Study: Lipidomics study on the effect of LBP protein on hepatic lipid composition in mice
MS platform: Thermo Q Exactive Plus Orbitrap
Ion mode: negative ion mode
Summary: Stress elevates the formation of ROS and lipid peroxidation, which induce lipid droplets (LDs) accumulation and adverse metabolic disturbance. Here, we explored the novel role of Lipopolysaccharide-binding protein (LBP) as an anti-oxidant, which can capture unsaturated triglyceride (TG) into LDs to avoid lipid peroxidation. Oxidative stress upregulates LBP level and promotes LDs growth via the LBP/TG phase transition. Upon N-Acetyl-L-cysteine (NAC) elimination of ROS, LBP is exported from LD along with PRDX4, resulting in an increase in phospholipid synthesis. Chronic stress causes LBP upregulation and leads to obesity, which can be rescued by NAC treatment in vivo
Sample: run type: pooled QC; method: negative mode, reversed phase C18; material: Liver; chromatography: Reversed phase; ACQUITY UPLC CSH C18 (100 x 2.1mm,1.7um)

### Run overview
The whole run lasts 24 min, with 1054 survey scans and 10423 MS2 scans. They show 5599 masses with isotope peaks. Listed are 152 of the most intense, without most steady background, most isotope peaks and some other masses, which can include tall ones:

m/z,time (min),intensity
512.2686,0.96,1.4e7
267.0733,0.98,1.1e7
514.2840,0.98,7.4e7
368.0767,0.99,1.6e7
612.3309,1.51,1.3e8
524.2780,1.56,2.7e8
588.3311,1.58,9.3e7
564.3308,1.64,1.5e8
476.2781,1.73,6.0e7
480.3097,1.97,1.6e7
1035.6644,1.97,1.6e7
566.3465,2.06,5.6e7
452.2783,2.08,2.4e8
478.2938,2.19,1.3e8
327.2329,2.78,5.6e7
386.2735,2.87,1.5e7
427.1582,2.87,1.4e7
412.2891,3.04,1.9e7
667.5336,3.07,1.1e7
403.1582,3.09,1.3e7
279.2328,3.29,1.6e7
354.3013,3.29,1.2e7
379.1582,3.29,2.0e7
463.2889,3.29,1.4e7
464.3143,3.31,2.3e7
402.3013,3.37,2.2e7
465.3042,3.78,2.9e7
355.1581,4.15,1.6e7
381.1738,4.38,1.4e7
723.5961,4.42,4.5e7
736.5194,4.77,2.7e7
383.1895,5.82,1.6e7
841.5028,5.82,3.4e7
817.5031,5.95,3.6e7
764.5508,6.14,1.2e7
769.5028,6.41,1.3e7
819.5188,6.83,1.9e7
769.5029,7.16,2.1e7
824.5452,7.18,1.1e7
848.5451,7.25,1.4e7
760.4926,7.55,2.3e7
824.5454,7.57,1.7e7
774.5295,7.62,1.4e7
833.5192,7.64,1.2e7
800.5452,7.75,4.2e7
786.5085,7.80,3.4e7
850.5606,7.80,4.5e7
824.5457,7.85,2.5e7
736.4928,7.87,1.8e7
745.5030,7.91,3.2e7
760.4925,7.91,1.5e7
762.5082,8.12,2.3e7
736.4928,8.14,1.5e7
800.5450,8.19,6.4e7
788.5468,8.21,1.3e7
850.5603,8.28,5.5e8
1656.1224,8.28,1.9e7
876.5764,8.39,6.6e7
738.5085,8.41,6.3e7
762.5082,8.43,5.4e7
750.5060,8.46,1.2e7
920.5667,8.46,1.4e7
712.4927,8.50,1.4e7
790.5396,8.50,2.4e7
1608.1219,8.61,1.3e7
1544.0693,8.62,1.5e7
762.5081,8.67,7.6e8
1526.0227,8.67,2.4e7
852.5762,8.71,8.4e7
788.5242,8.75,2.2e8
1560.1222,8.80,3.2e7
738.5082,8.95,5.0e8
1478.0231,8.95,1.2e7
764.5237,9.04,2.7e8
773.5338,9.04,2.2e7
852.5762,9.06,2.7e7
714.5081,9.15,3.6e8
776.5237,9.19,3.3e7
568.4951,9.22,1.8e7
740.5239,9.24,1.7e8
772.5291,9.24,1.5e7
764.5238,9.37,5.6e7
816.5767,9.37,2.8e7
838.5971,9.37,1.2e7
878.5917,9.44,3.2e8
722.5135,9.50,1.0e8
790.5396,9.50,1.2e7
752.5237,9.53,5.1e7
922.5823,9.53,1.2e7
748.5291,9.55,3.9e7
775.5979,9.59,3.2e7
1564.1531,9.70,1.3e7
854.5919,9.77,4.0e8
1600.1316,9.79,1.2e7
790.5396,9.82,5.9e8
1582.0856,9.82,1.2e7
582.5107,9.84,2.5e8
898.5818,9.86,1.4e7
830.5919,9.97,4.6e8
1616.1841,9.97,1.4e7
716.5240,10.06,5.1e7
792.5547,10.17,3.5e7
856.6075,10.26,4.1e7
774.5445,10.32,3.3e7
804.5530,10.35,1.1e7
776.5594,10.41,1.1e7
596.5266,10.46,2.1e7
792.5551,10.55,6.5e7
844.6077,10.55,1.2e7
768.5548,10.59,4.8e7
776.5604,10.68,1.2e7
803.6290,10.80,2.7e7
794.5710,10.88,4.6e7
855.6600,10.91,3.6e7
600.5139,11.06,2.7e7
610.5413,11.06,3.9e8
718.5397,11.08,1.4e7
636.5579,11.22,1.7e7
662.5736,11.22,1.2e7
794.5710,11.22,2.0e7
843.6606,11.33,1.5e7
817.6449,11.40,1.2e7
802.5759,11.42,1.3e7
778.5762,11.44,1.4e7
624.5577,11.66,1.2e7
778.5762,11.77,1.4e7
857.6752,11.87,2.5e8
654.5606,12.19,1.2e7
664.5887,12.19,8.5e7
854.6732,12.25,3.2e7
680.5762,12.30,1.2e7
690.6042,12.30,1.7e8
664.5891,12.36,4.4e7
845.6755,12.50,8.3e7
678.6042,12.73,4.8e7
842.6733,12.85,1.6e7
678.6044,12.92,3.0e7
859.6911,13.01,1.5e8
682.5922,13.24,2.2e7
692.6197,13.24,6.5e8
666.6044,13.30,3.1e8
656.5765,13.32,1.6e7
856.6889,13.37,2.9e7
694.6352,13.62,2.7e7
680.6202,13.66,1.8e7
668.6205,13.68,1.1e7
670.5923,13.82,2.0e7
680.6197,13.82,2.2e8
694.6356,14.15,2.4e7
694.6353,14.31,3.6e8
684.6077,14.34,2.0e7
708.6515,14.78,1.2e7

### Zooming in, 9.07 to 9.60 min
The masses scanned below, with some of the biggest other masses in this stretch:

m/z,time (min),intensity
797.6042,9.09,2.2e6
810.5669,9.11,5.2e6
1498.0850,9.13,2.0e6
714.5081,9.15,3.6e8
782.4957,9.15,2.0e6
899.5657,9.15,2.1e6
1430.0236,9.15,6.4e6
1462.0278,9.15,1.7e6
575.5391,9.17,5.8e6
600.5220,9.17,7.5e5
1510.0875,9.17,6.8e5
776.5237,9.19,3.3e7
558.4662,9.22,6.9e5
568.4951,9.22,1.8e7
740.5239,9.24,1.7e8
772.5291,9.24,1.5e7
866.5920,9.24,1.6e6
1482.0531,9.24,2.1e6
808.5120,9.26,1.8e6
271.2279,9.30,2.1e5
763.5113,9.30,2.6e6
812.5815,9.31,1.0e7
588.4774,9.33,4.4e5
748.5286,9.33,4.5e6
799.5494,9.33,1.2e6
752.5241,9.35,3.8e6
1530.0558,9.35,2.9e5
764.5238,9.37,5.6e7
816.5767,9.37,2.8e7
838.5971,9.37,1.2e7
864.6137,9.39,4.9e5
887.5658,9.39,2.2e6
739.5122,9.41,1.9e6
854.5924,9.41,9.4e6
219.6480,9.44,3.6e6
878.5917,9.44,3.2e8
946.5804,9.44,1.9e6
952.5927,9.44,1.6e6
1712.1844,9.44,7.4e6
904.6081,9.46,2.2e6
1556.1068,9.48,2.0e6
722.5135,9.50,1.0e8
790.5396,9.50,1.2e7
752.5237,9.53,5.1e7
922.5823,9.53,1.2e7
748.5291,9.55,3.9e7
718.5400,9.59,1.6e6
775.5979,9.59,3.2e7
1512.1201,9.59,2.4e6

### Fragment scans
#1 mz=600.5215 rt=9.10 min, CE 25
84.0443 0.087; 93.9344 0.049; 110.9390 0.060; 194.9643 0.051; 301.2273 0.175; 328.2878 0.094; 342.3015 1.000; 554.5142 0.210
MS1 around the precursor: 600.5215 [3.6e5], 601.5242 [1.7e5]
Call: Composition C35H70NO6-; not identified further. Estimated probability 0.98. Class: Sphingolipids. A better scan would help confirm this.
Peak assignments: 342.3015 C20H40NO3-; 554.5142 C34H68NO4- (CH2O2 lost)

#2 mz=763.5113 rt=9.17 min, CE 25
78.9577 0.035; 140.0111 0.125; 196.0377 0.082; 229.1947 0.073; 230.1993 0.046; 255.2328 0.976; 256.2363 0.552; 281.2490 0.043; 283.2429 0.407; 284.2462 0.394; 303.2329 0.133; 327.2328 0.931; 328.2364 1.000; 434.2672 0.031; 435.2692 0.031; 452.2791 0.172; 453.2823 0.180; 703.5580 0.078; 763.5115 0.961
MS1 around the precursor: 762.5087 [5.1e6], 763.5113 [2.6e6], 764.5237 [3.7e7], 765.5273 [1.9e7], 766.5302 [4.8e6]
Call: Composition C43H73NO8P-; not identified further. Estimated probability 0.97. Class: Glycerophospholipids. What was isolated is the M+1 isotope of that ion.

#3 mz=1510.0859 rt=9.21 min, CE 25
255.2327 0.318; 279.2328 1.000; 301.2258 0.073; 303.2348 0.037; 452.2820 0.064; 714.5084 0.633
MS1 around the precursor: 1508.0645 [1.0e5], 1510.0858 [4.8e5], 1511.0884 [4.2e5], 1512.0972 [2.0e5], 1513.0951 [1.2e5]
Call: Best ion formula, uncertain: C84H155N2O16P2-. Another ion of the same compound would help confirm this. Estimated probability 0.73.
Peak assignments: 255.2327 C16H31O2-; 279.2328 C18H31O2-

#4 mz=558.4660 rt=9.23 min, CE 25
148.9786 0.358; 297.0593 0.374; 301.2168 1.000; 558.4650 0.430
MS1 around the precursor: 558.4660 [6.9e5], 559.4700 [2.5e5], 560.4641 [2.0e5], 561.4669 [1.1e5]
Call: Composition C33H65ClNO3-; not identified further. Another ion of the same compound would help confirm this.

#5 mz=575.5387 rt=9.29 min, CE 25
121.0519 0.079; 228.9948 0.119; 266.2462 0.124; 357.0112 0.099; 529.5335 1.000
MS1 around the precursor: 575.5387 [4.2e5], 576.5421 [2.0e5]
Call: Mass differences fit CH2O2 to 529.5335. Formula: undetermined. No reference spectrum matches.

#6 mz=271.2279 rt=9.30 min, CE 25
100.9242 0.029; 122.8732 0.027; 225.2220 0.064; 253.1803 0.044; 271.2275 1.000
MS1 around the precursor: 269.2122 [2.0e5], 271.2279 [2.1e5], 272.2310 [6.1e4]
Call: Composition C16H31O3-; not identified further.

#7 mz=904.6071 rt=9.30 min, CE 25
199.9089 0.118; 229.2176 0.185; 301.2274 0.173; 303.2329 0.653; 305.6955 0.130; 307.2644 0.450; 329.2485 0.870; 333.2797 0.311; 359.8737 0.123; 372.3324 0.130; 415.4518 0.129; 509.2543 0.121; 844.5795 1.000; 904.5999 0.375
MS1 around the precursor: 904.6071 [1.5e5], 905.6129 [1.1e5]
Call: Composition C51H87NO10P-; not identified further. Estimated probability 1.00.
Peak assignments: 229.2176 C14H29O2-; 303.2329 C20H31O2-; 307.2644 C20H35O2-; 329.2485 C22H33O2-; 333.2797 C22H37O2-; 509.2543 C26H40NO7P-•; 904.5999 C51H87NO10P- precursor

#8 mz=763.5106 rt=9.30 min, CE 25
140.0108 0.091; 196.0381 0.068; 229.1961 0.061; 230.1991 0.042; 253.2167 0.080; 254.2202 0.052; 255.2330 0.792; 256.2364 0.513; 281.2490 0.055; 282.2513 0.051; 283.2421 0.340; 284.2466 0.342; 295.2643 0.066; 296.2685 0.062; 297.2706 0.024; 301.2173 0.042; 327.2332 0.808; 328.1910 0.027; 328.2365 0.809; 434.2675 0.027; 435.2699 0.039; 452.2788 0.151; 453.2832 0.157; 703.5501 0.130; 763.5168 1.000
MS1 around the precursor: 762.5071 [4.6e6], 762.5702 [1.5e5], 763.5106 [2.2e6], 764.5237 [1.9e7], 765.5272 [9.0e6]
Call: Composition C43H73NO8P-; not identified further. Estimated probability 0.97. Class: Glycerophospholipids. What was isolated is the M+1 isotope of that ion.

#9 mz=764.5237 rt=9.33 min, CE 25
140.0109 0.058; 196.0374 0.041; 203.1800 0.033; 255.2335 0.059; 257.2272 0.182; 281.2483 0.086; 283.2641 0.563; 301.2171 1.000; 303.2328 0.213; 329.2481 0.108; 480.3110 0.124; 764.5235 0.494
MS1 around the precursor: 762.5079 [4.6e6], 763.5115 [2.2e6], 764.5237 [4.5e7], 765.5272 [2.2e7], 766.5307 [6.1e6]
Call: [M-H]- of PE 18:0_20:5, C43H76NO8P (rule-based lipid annotation).
Peak assignments: 140.0109 C2H7NO4P-; 196.0374 C5H11NO5P-; 255.2335 C16H31O2-; 257.2272 C19H29-; 281.2483 C18H33O2-; 283.2641 C18H35O2-; 301.2171 C20H29O2-; 303.2328 C20H31O2-; 329.2481 C22H33O2-; 764.5235 C43H75NO8P- precursor

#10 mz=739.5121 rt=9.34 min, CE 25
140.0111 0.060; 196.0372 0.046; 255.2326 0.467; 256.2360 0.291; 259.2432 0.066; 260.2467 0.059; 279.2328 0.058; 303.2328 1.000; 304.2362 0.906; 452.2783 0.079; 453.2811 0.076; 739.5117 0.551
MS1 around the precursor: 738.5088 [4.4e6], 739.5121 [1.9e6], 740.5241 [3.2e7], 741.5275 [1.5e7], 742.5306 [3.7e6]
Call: Candidate ion formulas, none certain: C40H71N2O10-, score 0.56. Assuming C40H71N2O10-: assigned ions: 453.2811 C20H41N2O9-, 303.2328 C20H31O2-, 279.2328 C18H31O2-, 259.2432 C19H31-, 255.2326 C16H31O2-. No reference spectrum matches.

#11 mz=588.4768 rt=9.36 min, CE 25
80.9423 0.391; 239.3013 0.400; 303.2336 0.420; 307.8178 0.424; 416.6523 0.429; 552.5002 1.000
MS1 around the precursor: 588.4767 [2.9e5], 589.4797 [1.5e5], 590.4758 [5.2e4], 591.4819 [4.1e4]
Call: Composition C34H67ClNO4-; not identified further. Another ion of the same compound would help confirm this.

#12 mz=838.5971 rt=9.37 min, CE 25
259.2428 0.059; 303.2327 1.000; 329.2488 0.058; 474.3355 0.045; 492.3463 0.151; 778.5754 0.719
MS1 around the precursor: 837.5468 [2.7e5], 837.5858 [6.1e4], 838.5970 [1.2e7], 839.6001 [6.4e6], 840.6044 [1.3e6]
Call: Likely formula C46H84NO7P ([M+HCOO]-, ion C47H85NO9P-). Estimated probability 0.93. Class: Glycerophospholipids.
Peak assignments: 259.2428 C19H31-; 303.2327 C20H31O2-; 329.2488 C22H33O2-; 474.3355 C25H49NO5P-; 492.3463 C25H51NO6P-; 778.5754 C45H81NO7P- (C2H4O2 lost)

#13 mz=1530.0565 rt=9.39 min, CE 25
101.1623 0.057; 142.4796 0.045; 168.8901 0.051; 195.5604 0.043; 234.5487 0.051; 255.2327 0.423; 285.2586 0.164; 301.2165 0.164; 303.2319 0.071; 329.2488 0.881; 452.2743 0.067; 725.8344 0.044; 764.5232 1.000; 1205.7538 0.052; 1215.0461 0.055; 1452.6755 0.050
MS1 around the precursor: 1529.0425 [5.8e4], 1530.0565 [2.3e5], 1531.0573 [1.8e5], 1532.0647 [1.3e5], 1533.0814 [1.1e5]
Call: Elutes with scan 9, and the two masses fit one molecule, C43H76NO8P, as [M-H]- there and [2M-H]- here. That would make the ion C86H151N2O16P2-.
Peak assignments: 255.2327 C16H31O2-; 285.2586 C21H33-; 301.2165 C20H29O2-; 303.2319 C20H31O2-; 1205.7538 C65H111N2O14P2-

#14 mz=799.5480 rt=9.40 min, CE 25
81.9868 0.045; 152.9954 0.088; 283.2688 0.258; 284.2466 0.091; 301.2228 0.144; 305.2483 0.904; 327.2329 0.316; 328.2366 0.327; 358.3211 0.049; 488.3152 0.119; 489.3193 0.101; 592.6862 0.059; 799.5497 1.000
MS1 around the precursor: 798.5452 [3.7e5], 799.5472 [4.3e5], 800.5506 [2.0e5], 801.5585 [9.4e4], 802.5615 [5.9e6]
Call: Likely formula C44H81O10P ([M-H]-, ion C44H80O10P-). Estimated probability 0.87. Class: Glycerophospholipids. A better scan would help confirm this.
Peak assignments: 152.9954 C3H6O5P-; 305.2483 C20H33O2-; 327.2329 C22H31O2-; 488.3152 C29H44O6-•; 489.3193 C22H50O9P-; 799.5497 C44H80O10P- precursor

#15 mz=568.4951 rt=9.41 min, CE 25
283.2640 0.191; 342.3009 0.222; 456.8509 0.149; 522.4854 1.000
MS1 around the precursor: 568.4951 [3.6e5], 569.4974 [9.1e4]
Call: Best ion formula, uncertain: C34H66NO5-.

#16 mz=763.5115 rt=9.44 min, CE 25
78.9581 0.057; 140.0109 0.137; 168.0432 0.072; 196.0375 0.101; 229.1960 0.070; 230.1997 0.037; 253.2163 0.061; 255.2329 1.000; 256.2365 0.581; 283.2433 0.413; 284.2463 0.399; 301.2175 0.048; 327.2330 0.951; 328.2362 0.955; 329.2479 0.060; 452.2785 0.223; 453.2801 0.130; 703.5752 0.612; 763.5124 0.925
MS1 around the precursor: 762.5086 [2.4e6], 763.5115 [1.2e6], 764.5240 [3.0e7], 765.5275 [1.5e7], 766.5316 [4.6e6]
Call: Probably PE 38:6, C43H74NO8P, as [M-H]-. What was isolated is the M+1 isotope of that ion. Estimated probability 0.84.

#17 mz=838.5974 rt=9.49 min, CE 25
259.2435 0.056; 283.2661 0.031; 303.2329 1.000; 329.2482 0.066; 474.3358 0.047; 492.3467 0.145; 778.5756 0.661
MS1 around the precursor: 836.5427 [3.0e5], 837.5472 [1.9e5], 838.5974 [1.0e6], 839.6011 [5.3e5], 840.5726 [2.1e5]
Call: Likely formula C46H84NO7P ([M+HCOO]-, ion C47H85NO9P-). Estimated probability 0.93. Class: Glycerophospholipids.
Peak assignments: 259.2435 C19H31-; 303.2329 C20H31O2-; 329.2482 C22H33O2-; 474.3358 C25H49NO5P-; 492.3467 C25H51NO6P-; 778.5756 C45H81NO7P- (C2H4O2 lost)

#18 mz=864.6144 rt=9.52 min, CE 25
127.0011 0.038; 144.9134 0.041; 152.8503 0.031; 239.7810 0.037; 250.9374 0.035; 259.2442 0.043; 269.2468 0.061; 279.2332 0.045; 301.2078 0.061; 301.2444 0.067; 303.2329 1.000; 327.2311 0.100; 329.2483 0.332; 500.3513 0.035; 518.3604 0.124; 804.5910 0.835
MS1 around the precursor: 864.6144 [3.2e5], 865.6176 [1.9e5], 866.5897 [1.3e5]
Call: A weak lead: PC O-40:6, C48H86NO7P, [M+HCOO]-. Estimated probability 0.64.
Peak assignments: 279.2332 C18H31O2-; 303.2329 C20H31O2-; 327.2311 C15H36O5P-; 329.2483 C22H33O2-; 518.3604 C27H53NO6P-; 804.5910 C47H83NO7P- (C2H4O2 lost)

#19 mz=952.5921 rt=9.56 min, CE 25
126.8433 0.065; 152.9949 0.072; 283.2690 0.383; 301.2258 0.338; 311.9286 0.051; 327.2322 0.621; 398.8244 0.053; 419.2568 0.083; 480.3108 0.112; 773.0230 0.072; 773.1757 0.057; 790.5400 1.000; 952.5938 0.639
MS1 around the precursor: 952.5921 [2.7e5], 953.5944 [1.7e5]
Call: Best ion formula, uncertain: C51H87NO13P-. Estimated probability 0.58.
Peak assignments: 152.9949 C3H6O5P-; 327.2322 C22H31O2-; 419.2568 C21H40O6P-; 480.3108 C30H42NO4-; 790.5400 C45H77NO8P-; 952.5938 C51H87NO13P- precursor
Possible structures for C51H88NO13P [M-H]- (probability): CCC=CCC=CCC=CCC=CCC=CCC=CCCC(=O)OC(COC(=O)CCCCCCCCCCCCCCCCC)COP(=O)(O)OCCNCC1(O)OCC(O)C(O)C1O, p=50%; none of these, p=50%

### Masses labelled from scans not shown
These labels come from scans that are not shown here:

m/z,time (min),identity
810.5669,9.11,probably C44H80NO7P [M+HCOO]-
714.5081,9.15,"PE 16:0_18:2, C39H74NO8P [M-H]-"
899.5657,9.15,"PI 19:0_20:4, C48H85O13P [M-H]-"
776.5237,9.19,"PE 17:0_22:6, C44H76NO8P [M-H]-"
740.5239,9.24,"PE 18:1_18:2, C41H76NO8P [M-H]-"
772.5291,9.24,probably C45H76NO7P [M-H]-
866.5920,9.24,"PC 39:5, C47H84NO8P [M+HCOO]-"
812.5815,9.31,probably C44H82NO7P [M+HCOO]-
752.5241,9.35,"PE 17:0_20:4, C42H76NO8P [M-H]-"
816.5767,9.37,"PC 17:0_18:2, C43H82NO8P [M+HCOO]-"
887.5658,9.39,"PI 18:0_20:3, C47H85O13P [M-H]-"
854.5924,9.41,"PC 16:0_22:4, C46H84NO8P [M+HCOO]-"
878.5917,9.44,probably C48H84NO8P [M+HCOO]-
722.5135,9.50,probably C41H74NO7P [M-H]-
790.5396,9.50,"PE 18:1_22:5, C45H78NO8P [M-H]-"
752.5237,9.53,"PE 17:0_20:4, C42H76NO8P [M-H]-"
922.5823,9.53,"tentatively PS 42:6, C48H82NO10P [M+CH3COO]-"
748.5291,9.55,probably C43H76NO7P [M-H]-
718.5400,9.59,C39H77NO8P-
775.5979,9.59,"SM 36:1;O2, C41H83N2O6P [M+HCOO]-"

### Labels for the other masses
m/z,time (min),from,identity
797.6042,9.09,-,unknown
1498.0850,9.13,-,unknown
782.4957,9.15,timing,probably [M-H+HCOONa]- of the molecule that gives 714.5081 (PE 16:0_18:2)
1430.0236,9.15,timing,probably [2M-H]- of the molecule that gives 714.5081 (PE 16:0_18:2)
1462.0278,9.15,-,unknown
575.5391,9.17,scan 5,unknown
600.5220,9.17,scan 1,probably C35H70NO6-
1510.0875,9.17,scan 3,tentatively C84H155N2O16P2-
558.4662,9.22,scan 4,probably C33H65ClNO3-
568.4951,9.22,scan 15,tentatively C34H66NO5-
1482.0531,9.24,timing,probably [2M-H]- of the molecule that gives 740.5239 (PE 18:1_18:2)
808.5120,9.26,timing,probably [M-H+HCOONa]- of the molecule that gives 740.5239 (PE 18:1_18:2)
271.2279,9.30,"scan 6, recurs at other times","probably C16H31O3- (perhaps background, or a peak's tail)"
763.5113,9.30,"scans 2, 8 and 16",perhaps an isotope peak of C43H73NO8P-
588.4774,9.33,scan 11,probably C34H67ClNO4-
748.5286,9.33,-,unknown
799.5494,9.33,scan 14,probably C44H81O10P [M-H]-
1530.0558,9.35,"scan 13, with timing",probably [2M-H]- of the molecule that gives 764.5238 (PE 18:0_20:5)
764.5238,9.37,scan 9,"PE 18:0_20:5, C43H76NO8P [M-H]-"
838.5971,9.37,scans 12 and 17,probably C46H84NO7P [M+HCOO]-
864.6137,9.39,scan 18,"tentatively PC O-40:6, C48H86NO7P [M+HCOO]-"
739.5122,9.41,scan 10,unknown
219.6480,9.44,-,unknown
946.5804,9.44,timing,probably [M+HCOO+HCOONa]- of the molecule that gives 878.5917 (C48H84NO8P)
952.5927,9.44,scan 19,tentatively C51H87NO13P-
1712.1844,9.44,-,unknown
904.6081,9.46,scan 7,C51H87NO10P-
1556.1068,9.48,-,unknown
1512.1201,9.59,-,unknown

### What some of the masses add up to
- At 9.15 min, 3 masses probably come from one molecule, PE 16:0_18:2 (C39H74NO8P): 714.5081 [M-H]-, 782.4957 [M-H+HCOONa]- and 1430.0236 [2M-H]-.
- At 9.24 min, 3 masses probably come from one molecule, PE 18:1_18:2 (C41H76NO8P): 740.5239 [M-H]-, 808.5120 [M-H+HCOONa]- and 1482.0531 [2M-H]-.
- At 9.37 min, 2 masses probably come from one molecule, PE 18:0_20:5 (C43H76NO8P): 764.5238 [M-H]- and 1530.0558 [2M-H]-.
- At 9.44 min, 2 masses probably come from one molecule, C48H84NO8P: 878.5917 [M+HCOO]- and 946.5804 [M+HCOO+HCOONa]-.